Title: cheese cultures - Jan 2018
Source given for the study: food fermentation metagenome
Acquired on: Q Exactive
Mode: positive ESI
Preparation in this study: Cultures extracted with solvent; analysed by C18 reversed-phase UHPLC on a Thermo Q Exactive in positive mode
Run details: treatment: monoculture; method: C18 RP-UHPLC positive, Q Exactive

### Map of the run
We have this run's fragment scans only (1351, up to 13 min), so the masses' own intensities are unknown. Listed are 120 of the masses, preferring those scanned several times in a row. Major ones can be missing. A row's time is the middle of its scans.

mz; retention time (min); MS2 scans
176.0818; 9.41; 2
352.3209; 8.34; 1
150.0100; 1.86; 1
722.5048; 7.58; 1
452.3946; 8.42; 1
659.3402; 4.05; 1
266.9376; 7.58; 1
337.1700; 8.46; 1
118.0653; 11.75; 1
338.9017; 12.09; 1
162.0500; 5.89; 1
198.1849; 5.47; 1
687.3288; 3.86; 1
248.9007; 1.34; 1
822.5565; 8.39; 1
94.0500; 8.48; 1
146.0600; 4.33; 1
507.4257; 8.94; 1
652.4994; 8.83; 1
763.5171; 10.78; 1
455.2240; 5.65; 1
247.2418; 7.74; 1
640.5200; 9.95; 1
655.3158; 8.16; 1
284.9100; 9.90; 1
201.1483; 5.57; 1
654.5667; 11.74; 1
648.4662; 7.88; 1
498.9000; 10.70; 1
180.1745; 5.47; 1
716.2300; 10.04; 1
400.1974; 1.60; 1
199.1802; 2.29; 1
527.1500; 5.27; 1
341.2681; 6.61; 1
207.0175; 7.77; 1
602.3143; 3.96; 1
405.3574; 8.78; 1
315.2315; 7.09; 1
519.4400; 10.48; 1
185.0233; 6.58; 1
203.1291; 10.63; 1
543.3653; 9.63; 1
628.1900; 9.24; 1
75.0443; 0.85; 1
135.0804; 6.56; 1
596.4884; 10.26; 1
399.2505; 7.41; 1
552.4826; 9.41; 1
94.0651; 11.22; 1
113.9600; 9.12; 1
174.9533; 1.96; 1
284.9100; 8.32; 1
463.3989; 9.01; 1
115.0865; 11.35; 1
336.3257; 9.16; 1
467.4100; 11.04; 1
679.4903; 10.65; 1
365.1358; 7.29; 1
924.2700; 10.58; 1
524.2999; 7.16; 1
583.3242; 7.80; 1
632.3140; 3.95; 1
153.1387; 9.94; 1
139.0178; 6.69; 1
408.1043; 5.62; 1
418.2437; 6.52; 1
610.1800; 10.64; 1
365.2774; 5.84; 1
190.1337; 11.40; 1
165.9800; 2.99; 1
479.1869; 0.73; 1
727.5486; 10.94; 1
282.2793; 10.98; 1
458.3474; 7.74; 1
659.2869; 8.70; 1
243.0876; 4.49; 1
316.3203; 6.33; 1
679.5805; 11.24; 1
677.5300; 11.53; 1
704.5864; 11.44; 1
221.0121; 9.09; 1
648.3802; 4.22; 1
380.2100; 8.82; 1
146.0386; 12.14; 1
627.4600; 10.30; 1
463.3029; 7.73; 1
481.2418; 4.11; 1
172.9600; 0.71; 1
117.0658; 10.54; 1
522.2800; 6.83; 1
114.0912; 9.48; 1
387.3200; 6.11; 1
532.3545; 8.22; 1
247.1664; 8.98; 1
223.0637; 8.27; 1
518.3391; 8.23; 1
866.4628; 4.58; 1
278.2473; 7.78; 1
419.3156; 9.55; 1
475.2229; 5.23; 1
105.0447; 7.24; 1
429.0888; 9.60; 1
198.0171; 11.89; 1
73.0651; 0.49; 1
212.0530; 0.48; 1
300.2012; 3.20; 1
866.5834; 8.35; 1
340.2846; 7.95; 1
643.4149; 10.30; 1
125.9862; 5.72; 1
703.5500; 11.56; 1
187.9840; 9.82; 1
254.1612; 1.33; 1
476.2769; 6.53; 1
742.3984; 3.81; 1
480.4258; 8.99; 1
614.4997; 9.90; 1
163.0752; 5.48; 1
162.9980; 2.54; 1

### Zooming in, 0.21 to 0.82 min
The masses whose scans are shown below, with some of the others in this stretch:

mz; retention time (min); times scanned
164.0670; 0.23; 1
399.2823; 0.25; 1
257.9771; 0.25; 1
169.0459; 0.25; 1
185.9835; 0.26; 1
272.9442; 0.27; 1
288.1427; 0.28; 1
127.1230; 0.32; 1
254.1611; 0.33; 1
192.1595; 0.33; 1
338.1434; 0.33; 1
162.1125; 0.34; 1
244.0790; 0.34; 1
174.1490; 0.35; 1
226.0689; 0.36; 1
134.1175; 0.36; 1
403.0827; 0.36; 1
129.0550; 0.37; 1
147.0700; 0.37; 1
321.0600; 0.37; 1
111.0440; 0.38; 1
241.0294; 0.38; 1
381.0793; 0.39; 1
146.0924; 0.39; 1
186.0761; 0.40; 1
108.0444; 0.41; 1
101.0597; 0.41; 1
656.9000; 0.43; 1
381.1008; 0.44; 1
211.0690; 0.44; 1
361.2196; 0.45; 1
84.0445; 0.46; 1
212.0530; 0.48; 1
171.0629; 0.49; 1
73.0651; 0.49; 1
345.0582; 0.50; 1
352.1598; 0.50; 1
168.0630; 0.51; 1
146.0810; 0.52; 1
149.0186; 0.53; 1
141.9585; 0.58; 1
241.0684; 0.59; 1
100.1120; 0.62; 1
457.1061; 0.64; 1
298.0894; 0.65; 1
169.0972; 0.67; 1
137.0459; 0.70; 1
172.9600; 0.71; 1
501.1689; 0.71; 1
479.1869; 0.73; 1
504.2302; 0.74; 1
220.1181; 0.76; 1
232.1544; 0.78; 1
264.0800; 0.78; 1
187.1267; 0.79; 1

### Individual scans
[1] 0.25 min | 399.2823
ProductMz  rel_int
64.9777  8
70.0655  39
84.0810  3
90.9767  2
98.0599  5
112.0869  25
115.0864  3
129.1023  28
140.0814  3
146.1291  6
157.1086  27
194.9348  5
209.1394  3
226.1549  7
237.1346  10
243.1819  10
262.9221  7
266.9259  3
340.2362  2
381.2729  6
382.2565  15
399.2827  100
[M+H]+ of C17H34N8O3; a weak lead is NCCCCC(NC(=O)C1CCCN1C(=O)C(N)CCCN=C(N)N)C(N)=O or something close to it. (p = 0.51). Likely class: Polypeptides.
Peak formulas, by exact mass:
- 70.0655 = C4H8N+
- 84.0810 = C5H10N+
- 98.0599 = C5H8NO+
- 112.0869 = C5H10N3+
- 115.0864 = C5H11N2O+
- 129.1023 = C6H13N2O+
- 140.0814 = C6H10N3O+
- 146.1291 = C6H16N3O+
- 157.1086 = C6H13N4O+
- 209.1394 = C10H17N4O+ (C7H18N4O2 lost)
- 226.1549 = C11H20N3O2+ (C6H15N5O lost)
- 237.1346 = C11H17N4O2+ (C6H18N4O lost)
- 243.1819 = C11H23N4O2+ (C6H12N4O lost)
- 381.2729 = C17H33N8O2+ (H2O lost)
- 382.2565 = C17H32N7O3+ (NH3 lost)
- 399.2827 = C17H35N8O3+ precursor
Structure candidates for C17H34N8O3 [M+H]+, most likely first:
- NCCCCC(NC(=O)C1CCCN1C(=O)C(N)CCCN=C(N)N)C(N)=O (0.30)
- something else (0.70)

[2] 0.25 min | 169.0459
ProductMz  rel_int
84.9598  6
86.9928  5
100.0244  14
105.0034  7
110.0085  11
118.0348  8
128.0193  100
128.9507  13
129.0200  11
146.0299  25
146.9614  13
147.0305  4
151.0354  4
Probably not a sample metabolite as such: magnesium adduct ion, MgC5H9N2O3+. (p = 0.93)

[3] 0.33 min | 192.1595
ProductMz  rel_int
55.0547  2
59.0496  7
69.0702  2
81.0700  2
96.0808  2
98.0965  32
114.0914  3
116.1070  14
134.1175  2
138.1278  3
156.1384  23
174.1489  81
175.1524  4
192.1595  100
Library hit: Triisopropanolamine; C9H21NO3; [M+H]+; CC(O)CN(CC(C)O)CC(C)O.
Peak formulas, by exact mass:
- 59.0496 = C3H7O+ (C6H15NO2 lost)
- 81.0700 = C6H9+
- 96.0808 = C6H10N+
- 98.0965 = C6H12N+
- 114.0914 = C6H12NO+
- 116.1070 = C6H14NO+ (C3H8O2 lost)
- 138.1278 = C9H16N+ (3 H2O lost)
- 156.1384 = C9H18NO+ (2 H2O lost)
- 174.1489 = C9H20NO2+ (H2O lost)
- 192.1595 = C9H22NO3+ precursor

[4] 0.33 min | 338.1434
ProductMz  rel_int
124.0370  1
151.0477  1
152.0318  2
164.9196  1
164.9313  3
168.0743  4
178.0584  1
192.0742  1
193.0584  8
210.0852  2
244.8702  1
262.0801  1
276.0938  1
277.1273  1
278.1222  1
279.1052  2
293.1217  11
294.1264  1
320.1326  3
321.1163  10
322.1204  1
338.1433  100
Likely formula C12H21N5O5 ([M+Na]+, ion C12H21N5NaO5+). (p = 0.99). Likely class: Carboxylic acids and derivatives.
Peak formulas, by exact mass:
- 124.0370 = C4H7NNaO2+
- 151.0477 = C5H8N2NaO2+ (C7H13N3O3 lost)
- 152.0318 = C5H7NNaO3+ (C7H14N4O2 lost)
- 168.0743 = C5H11N3NaO2+ (C7H10N2O3 lost)
- 178.0584 = C6H9N3NaO2+ (C6H12N2O3 lost)
- 192.0742 = C7H11N3NaO2+ (C5H10N2O3 lost)
- 193.0584 = C7H10N2NaO3+ (C5H11N3O2 lost)
- 210.0852 = C7H13N3NaO3+ (C5H8N2O2 lost)
- 262.0801 = C10H13N3NaO4+ (C2H8N2O lost)
- 277.1273 = C11H18N4NaO3+ (CH3NO2 lost)
- 278.1222 = C10H17N5NaO3+ (C2H4O2 lost)
- 279.1052 = C10H16N4NaO4+ (C2H5NO lost)
- 293.1217 = C11H18N4NaO4+ (CH3NO lost)
- 320.1326 = C12H19N5NaO4+ (H2O lost)
- 321.1163 = C12H18N4NaO5+ (NH3 lost)
- 338.1433 = C12H21N5NaO5+ precursor
Structure candidates for C12H21N5O5 [M+Na]+, most likely first:
- N2-Acetyl-glutaminyl-glutamamide, CC(=O)NC(CCC(N)=O)C(=O)NC(CCC(N)=O)C(N)=O (0.54)
- something else (0.46)

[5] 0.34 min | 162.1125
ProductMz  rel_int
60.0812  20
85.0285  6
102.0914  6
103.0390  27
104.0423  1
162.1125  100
Composition C7H16NO3+; not identified further. (p = 1.00).
Peak formulas, by exact mass:
- 60.0812 = C3H10N+ (C4H6O3 lost)
- 85.0285 = C4H5O2+
- 102.0914 = C5H12NO+ (C2H4O2 lost)
- 103.0390 = C4H7O3+ (C3H9N lost)
- 162.1125 = C7H16NO3+ precursor

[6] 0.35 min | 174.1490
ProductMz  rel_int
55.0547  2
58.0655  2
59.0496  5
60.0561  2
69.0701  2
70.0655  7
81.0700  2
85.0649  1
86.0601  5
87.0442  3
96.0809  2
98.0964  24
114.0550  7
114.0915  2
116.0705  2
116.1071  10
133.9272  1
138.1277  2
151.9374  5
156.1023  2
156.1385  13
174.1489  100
Comes out with scan 3, and the two masses fit one molecule, C9H21NO3, as [M+H]+ there and [M+H-H2O]+ here. That would make the ion C9H20NO2+.
Peak formulas, by exact mass:
- 55.0547 = C4H7+ (C5H13NO2 lost)
- 58.0655 = C3H8N+ (C6H12O2 lost)
- 59.0496 = C3H7O+ (C6H13NO lost)
- 69.0701 = C5H9+ (C4H11NO2 lost)
- 70.0655 = C4H8N+ (C5H12O2 lost)
- 81.0700 = C6H9+
- 85.0649 = C5H9O+ (C4H11NO lost)
- 86.0601 = C4H8NO+ (C5H12O lost)
- 87.0442 = C4H7O2+ (C5H13N lost)
- 96.0809 = C6H10N+
- 98.0964 = C6H12N+ (C3H8O2 lost)
- 114.0915 = C6H12NO+ (C3H8O lost)
- 116.0705 = C5H10NO2+ (C4H10 lost)
- 116.1071 = C6H14NO+ (C3H6O lost)
- 138.1277 = C9H16N+ (2 H2O lost)
- 156.1385 = C9H18NO+ (H2O lost)
- 174.1489 = C9H20NO2+ precursor

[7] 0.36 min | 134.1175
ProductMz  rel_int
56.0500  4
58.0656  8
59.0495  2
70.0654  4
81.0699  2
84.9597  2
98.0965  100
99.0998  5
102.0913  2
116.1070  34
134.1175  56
Level 2: Diisopropanolamine | C6H15NO2 | [M+H]+ | CC(O)CNCC(C)O Stereochemistry is not determined.
Peak formulas, by exact mass:
- 56.0500 = C3H6N+
- 58.0656 = C3H8N+ (C3H8O2 lost)
- 59.0495 = C3H7O+ (C3H9NO lost)
- 70.0654 = C4H8N+
- 81.0699 = C6H9+ (2 H2O + NH3 lost)
- 98.0965 = C6H12N+ (2 H2O lost)
- 116.1070 = C6H14NO+ (H2O lost)
- 134.1175 = C6H16NO2+ precursor

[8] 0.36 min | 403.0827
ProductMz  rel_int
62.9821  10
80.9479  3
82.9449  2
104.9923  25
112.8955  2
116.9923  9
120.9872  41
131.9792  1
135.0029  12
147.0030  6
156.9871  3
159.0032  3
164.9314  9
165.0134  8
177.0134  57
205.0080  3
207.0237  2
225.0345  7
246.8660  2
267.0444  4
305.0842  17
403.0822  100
Formula candidates: C14H20N4O6PS+, score 0.21. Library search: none.

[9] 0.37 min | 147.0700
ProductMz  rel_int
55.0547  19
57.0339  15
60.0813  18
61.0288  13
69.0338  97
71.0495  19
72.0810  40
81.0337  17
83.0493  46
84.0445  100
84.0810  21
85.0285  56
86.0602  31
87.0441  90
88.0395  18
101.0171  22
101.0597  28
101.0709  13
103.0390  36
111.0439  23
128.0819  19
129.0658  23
By mass alone: 86.0602 C4H8NO+, 84.0810 C5H10N+, 81.0337 C5H5O+, 72.0810 C4H10N+, 71.0495 C4H7O+, 60.0813 C3H10N+, 55.0547 C4H7+. Commonly read as 84.0810 (lysine or pipecolate immonium), though other structures fit. Formula: undetermined. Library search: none.

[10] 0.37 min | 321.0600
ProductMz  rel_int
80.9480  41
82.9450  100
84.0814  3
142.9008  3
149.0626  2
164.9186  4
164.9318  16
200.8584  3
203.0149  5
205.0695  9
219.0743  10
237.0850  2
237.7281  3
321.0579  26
Likely inorganic or metal-containing ion. (p = 0.80)

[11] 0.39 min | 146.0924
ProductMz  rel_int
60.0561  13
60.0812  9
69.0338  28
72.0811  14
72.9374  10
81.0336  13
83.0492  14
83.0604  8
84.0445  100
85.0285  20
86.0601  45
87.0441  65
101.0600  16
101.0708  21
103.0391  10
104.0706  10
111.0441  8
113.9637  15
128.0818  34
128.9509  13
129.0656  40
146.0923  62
Composition C5H12N3O2+; not identified further. (p = 1.00).
Peak formulas, by exact mass:
- 60.0812 = C3H10N+ (C2H2N2O2 lost)
- 69.0338 = C4H5O+ (CH7N3O lost)
- 72.0811 = C4H10N+ (CH2N2O2 lost)
- 83.0604 = C4H7N2+ (CH5NO2 lost)
- 84.0445 = C4H6NO+ (CH6N2O lost)
- 85.0285 = C4H5O2+ (CH7N3 lost)
- 86.0601 = C4H8NO+ (CH4N2O lost)
- 87.0441 = C4H7O2+ (CH5N3 lost)
- 101.0708 = C4H9N2O+ (CH3NO lost)
- 104.0706 = C4H10NO2+ (CH2N2 lost)
- 128.0818 = C5H10N3O+ (H2O lost)
- 129.0656 = C5H9N2O2+ (NH3 lost)
- 146.0923 = C5H12N3O2+ precursor

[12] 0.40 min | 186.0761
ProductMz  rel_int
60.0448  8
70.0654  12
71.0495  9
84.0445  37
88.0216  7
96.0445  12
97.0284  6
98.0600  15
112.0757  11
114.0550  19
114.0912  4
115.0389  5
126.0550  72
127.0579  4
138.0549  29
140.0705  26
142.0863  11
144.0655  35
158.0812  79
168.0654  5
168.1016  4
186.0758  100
Composition C8H12NO4+; not identified further. (p = 1.00).
Peak formulas, by exact mass:
- 60.0448 = C2H6NO+ (C6H6O3 lost)
- 70.0654 = C4H8N+ (C4H4O4 lost)
- 71.0495 = C4H7O+ (C4H5NO3 lost)
- 84.0445 = C4H6NO+ (C4H6O3 lost)
- 96.0445 = C5H6NO+ (C3H6O3 lost)
- 97.0284 = C5H5O2+ (C3H7NO2 lost)
- 98.0600 = C5H8NO+ (C3H4O3 lost)
- 112.0757 = C6H10NO+ (C2H2O3 lost)
- 114.0550 = C5H8NO2+ (C3H4O2 lost)
- 114.0912 = C6H12NO+ (C2O3 lost)
- 115.0389 = C5H7O3+ (C3H5NO lost)
- 126.0550 = C6H8NO2+ (C2H4O2 lost)
- 138.0549 = C7H8NO2+ (CH4O2 lost)
- 140.0705 = C7H10NO2+ (CH2O2 lost)
- 142.0863 = C7H12NO2+ (CO2 lost)
- 144.0655 = C6H10NO3+ (C2H2O lost)
- 158.0812 = C7H12NO3+ (CO lost)
- 168.0654 = C8H10NO3+ (H2O lost)
- 186.0758 = C8H12NO4+ precursor

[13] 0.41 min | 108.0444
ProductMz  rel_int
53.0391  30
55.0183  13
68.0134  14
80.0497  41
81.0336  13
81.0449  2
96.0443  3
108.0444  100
Ion formula probably C6H6NO+. (p = 0.86).
Peak formulas, by exact mass:
- 53.0391 = C4H5+ (C2HNO lost)
- 55.0183 = C3H3O+ (C3H3N lost)
- 68.0134 = C3H2NO+ (C3H4 lost)
- 80.0497 = C5H6N+ (CO lost)
- 81.0336 = C5H5O+ (HCN lost)
- 108.0444 = C6H6NO+ precursor

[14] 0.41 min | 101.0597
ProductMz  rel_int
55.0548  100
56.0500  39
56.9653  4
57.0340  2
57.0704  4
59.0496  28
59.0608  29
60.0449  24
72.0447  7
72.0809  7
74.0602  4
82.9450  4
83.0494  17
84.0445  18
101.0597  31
Likely formula C5H8O2 ([M+H]+, ion C5H9O2+). (p = 0.95).
Peak formulas, by exact mass:
- 55.0548 = C4H7+ (CH2O2 lost)
- 57.0704 = C4H9+ (CO2 lost)
- 59.0496 = C3H7O+ (C2H2O lost)
- 83.0494 = C5H7O+ (H2O lost)
- 101.0597 = C5H9O2+ precursor
Structure candidates for C5H8O2 [M+H]+, most likely first:
- 5-valerolactone, O=C1CCCCO1 (0.24)
- 4-pentenoic acid, C=CCCC(=O)O (0.05)
- Gamma-Valerolactone, CC1CCC(=O)O1 (0.05)
- Glutaraldehyde, O=CCCCC=O (0.03)
- something else (0.63)

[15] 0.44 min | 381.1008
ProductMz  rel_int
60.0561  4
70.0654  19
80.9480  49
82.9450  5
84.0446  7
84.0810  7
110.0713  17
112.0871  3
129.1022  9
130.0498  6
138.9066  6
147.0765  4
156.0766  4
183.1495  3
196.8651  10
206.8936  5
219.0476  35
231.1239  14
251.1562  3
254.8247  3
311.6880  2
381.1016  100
Mass differences fit C6H10O5 to 219.0476. By mass alone: 156.0766 C6H10N3O2+, 147.0765 C5H11N2O3+, 130.0498 C5H8NO3+, 129.1022 C6H13N2O+, 110.0713 C5H8N3+, 84.0810 C5H10N+, 84.0446 C4H6NO+, 70.0654 C4H8N+. Commonly read as 110.0713 (histidine immonium), 70.0654 (proline immonium), though other structures fit. Formula: undetermined. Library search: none.

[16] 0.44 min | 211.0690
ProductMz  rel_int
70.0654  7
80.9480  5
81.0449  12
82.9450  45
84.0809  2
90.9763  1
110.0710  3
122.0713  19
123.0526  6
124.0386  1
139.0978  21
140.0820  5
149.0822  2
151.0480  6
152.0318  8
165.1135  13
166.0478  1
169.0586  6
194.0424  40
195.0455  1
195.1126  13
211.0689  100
Composition C7H12N2NaO4+; not identified further. A better scan would help confirm this.

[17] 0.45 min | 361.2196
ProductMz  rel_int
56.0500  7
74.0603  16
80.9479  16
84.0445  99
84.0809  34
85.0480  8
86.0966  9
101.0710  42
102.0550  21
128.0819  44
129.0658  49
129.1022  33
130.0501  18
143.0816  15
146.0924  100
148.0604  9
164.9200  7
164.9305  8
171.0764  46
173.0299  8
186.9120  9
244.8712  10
Formula candidates: C14H29N6O5+, score 0.76. Top candidate: [M+H]+ of C14H28N6O5. If C14H29N6O5+: assigned ions: 173.0299 C4H5N4O4+, 171.0764 C7H11N2O3+, 148.0604 C5H10NO4+, 146.0924 C5H12N3O2+, 143.0816 C6H11N2O2+, 130.0501 C5H8NO3+, 129.1022 C6H13N2O+, 129.0658 C5H9N2O2+, 128.0819 C5H10N3O+, 102.0550 C4H8NO2+, 101.0710 C4H9N2O+, 86.0966 C5H12N+, 84.0809 C5H10N+, 84.0445 C4H6NO+, 74.0603 C3H8NO+, 56.0500 C3H6N+. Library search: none.

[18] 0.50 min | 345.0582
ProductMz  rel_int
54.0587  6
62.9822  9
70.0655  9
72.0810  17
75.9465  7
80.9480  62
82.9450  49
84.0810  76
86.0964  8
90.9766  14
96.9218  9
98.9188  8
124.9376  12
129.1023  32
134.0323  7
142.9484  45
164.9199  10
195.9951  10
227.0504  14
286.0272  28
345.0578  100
By mass alone: 129.1023 C6H13N2O+, 86.0964 C5H12N+, 84.0810 C5H10N+, 72.0810 C4H10N+, 70.0655 C4H8N+. Commonly read as 84.0810 (lysine or pipecolate immonium), though other structures fit. Formula: undetermined. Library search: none.

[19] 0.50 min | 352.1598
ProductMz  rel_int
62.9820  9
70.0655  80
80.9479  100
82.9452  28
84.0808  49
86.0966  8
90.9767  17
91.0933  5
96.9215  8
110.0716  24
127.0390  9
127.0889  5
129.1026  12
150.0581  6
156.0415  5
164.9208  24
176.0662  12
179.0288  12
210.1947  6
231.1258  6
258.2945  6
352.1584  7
By mass alone: 129.1026 C6H13N2O+, 127.0390 C6H7O3+, 86.0966 C5H12N+, 84.0808 C5H10N+, 70.0655 C4H8N+. Commonly read as 84.0808 (lysine or pipecolate immonium), 70.0655 (proline immonium), though other structures fit. Formula: undetermined. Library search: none.

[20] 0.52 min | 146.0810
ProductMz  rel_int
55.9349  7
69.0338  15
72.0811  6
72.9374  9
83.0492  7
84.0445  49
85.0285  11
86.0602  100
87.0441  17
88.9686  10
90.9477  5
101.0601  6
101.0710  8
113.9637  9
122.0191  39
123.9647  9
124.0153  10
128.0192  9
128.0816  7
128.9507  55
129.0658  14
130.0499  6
Composition C6H12NO3+; not identified further. (p = 1.00).
Peak formulas, by exact mass:
- 69.0338 = C4H5O+ (C2H7NO2 lost)
- 72.0811 = C4H10N+ (C2H2O3 lost)
- 83.0492 = C5H7O+ (CH5NO2 lost)
- 84.0445 = C4H6NO+ (C2H6O2 lost)
- 85.0285 = C4H5O2+ (C2H7NO lost)
- 86.0602 = C4H8NO+ (C2H4O2 lost)
- 87.0441 = C4H7O2+ (C2H5NO lost)
- 101.0601 = C5H9O2+ (CH3NO lost)
- 130.0499 = C5H8NO3+ (CH4 lost)
Structure candidates for C6H11NO3 [M+H]+, most likely first:
- 4-acetamidobutanoate, CC(=O)NCCCC(=O)O (0.18)
- something else (0.82)

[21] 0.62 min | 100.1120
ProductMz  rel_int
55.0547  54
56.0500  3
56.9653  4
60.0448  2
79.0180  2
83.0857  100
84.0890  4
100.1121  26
Composition C6H14N+; not identified further. (p = 1.00). Likely class: Organonitrogen compounds.
Peak formulas, by exact mass:
- 55.0547 = C4H7+ (C2H7N lost)
- 83.0857 = C6H11+ (NH3 lost)
- 100.1121 = C6H14N+ precursor

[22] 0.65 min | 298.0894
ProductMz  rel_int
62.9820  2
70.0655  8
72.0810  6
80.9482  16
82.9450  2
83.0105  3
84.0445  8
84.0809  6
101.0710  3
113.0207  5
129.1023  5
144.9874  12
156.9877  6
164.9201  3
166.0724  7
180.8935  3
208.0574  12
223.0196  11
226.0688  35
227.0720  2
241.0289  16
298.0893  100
Likely formula C11H17NO7 ([M+Na]+, ion C11H17NNaO7+). (p = 0.92).
Peak formulas, by exact mass:
- 70.0655 = C4H8N+
- 72.0810 = C4H10N+
- 83.0105 = C2H4NaO2+
- 84.0445 = C4H6NO+
- 84.0809 = C5H10N+
- 113.0207 = C3H6NaO3+ (C8H11NO4 lost)
- 208.0574 = C8H11NNaO4+ (C3H6O3 lost)
- 226.0688 = C8H13NNaO5+ (C3H4O2 lost)
- 298.0893 = C11H17NNaO7+ precursor
Structure candidates for C11H17NO7 [M+Na]+, most likely first:
- CC(O)=NC1C2OCC(O2)C(O)C1OC(C)C(=O)O (0.13)
- CC(=O)NC1C2COC(O2)C(O)C1OC(C)C(=O)O (0.04)
- something else (0.83)

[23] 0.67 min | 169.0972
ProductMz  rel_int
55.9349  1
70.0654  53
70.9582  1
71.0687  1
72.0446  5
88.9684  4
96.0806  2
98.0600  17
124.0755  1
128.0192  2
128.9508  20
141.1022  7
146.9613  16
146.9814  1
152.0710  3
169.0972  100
Likely formula C8H12N2O2 ([M+H]+, ion C8H13N2O2+). (p = 0.97). Likely class: Carboxylic acids and derivatives.
Peak formulas, by exact mass:
- 70.0654 = C4H8N+ (C4H5NO2 lost)
- 72.0446 = C3H6NO+ (C5H7NO lost)
- 96.0806 = C6H10N+ (C2H3NO2 lost)
- 98.0600 = C5H8NO+ (C3H5NO lost)
- 141.1022 = C7H13N2O+ (CO lost)
- 152.0710 = C8H10NO2+ (NH3 lost)
- 169.0972 = C8H13N2O2+ precursor
Structure candidates for C8H12N2O2 [M+H]+, most likely first:
- Cyclo(-Ala-Pro), CC1N=C(O)C2CCCN2C1=O (0.50)
- CC1C(=O)NC(=O)C2CCCN12 (0.03)
- something else (0.47)

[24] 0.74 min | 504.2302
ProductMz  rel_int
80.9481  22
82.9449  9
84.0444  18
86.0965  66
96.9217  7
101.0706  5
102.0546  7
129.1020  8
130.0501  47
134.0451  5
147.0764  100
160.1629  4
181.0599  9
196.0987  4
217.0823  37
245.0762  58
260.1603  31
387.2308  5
Likely formula C20H33N5O10 ([M+H]+, ion C20H34N5O10+). (p = 0.99). Likely class: Polypeptides.
Peak formulas, by exact mass:
- 84.0444 = C4H6NO+
- 86.0965 = C5H12N+
- 101.0706 = C4H9N2O+
- 102.0546 = C4H8NO2+
- 129.1020 = C6H13N2O+
- 130.0501 = C5H8NO3+
- 134.0451 = C4H8NO4+
- 147.0764 = C5H11N2O3+
- 181.0599 = C8H9N2O3+
- 217.0823 = C8H13N2O5+
- 245.0762 = C9H13N2O6+
- 260.1603 = C11H22N3O4+
Structure candidates for C20H33N5O10 [M+H]+, most likely first:
- CC(C)CC(NC(=O)C(CCC(=O)O)NC(=O)C(N)CC(=O)O)C(=O)NC(CCC(N)=O)C(=O)O (in silico) (0.11)
- CCC(C)C(NC(=O)C(CCC(=O)O)NC(=O)C(N)CC(=O)O)C(=O)NC(CCC(N)=O)C(=O)O (in silico) (0.03)
- something else (0.86)

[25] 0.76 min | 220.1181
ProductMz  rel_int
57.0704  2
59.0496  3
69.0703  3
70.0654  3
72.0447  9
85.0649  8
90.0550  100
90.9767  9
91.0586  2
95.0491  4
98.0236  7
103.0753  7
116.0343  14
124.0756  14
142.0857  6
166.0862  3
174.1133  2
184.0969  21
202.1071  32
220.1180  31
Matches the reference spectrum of pantothenic acid. Formula C9H17NO5, ion [M+H]+, structure CC(C)(CO)C(O)C(=O)NCCC(=O)O.
Peak formulas, by exact mass:
- 57.0704 = C4H9+ (C5H9NO5 lost)
- 59.0496 = C3H7O+ (C6H11NO4 lost)
- 69.0703 = C5H9+ (C4H9NO5 lost)
- 72.0447 = C3H6NO+ (C6H12O4 lost)
- 85.0649 = C5H9O+ (C4H9NO4 lost)
- 90.0550 = C3H8NO2+ (C6H10O3 lost)
- 95.0491 = C6H7O+
- 98.0236 = C4H4NO2+
- 103.0753 = C5H11O2+ (C4H7NO3 lost)
- 116.0343 = C4H6NO3+ (C5H12O2 lost)
- 124.0756 = C7H10NO+
- 142.0857 = C7H12NO2+ (C2H6O3 lost)
- 166.0862 = C9H12NO2+ (3 H2O lost)
- 174.1133 = C8H16NO3+ (CH2O2 lost)
- 184.0969 = C9H14NO3+ (2 H2O lost)
- 202.1071 = C9H16NO4+ (H2O lost)
- 220.1180 = C9H18NO5+ precursor

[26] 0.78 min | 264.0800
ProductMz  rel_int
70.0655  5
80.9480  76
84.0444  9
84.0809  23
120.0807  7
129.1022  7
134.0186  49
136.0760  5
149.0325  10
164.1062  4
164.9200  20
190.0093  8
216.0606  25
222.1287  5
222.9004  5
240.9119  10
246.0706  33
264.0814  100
Mass differences fit H2O to 246.0706. By mass alone: 136.0760 C8H10NO+, 120.0807 C8H10N+, 84.0809 C5H10N+, 84.0444 C4H6NO+, 70.0655 C4H8N+. Commonly read as 84.0809 (lysine or pipecolate immonium), though other structures fit. Formula: undetermined. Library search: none.

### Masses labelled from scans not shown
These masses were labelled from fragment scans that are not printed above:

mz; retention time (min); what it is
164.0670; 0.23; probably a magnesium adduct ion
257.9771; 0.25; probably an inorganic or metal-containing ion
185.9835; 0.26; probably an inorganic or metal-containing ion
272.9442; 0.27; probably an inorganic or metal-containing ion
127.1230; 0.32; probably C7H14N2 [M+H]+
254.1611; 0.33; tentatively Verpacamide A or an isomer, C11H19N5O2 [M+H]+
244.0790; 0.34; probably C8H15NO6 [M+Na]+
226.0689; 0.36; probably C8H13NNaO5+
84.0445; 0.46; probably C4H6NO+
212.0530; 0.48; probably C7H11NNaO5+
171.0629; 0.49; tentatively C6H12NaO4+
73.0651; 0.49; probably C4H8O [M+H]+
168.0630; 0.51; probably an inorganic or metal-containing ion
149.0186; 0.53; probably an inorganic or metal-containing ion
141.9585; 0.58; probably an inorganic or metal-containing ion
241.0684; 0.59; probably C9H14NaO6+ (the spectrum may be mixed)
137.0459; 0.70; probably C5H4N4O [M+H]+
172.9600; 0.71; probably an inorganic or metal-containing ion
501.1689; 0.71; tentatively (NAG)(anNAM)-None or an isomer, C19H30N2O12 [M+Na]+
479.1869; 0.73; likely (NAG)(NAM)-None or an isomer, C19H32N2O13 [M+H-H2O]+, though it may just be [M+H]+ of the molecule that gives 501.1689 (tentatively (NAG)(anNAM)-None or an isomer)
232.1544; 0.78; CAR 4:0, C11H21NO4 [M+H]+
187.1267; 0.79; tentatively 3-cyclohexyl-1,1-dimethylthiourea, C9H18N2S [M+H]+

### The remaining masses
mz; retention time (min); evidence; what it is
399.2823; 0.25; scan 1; tentatively NCCCCC(NC(=O)C1CCCN1C(=O)C(N)CCCN=C(N)N)C(N)=O or an isomer, C17H34N8O3 [M+H]+
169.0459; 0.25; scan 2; probably a magnesium adduct ion
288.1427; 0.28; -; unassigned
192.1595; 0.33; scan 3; putatively Triisopropanolamine, C9H21NO3 [M+H]+, usually a lab contaminant
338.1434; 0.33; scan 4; probably C12H21N5O5 [M+Na]+
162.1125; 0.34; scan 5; C7H16NO3+
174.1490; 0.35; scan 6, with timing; probably [M+H-H2O]+ of the molecule that gives 192.1595 (putatively Triisopropanolamine), usually a lab contaminant
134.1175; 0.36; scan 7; putatively Diisopropanolamine, C6H15NO2 [M+H]+, usually a lab contaminant
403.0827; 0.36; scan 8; unassigned
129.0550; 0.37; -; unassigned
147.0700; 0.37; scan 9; unassigned
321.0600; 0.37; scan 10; probably an inorganic or metal-containing ion
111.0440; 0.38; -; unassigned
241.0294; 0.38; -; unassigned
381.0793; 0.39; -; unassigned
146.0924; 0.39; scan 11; C5H12N3O2+
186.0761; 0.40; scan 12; C8H12NO4+
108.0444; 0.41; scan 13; tentatively C6H6NO+
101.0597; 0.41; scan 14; probably C5H8O2 [M+H]+
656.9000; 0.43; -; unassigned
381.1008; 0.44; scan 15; unassigned
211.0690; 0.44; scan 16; probably C7H12N2NaO4+
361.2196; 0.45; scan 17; unassigned
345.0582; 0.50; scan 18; unassigned
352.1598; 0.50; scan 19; unassigned
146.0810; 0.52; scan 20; C6H12NO3+
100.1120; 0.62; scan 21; C6H14N+
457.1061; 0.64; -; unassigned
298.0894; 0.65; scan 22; probably C11H17NO7 [M+Na]+
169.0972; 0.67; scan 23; probably C8H12N2O2 [M+H]+
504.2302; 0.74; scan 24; probably C20H33N5O10 [M+H]+
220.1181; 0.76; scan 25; putatively pantothenic acid, C9H17NO5 [M+H]+
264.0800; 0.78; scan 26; unassigned

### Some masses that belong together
- At 0.33 min, 2 masses probably come from one molecule, putatively Triisopropanolamine (C9H21NO3), usually a lab contaminant: 192.1595 [M+H]+ and 174.1490 [M+H-H2O]+.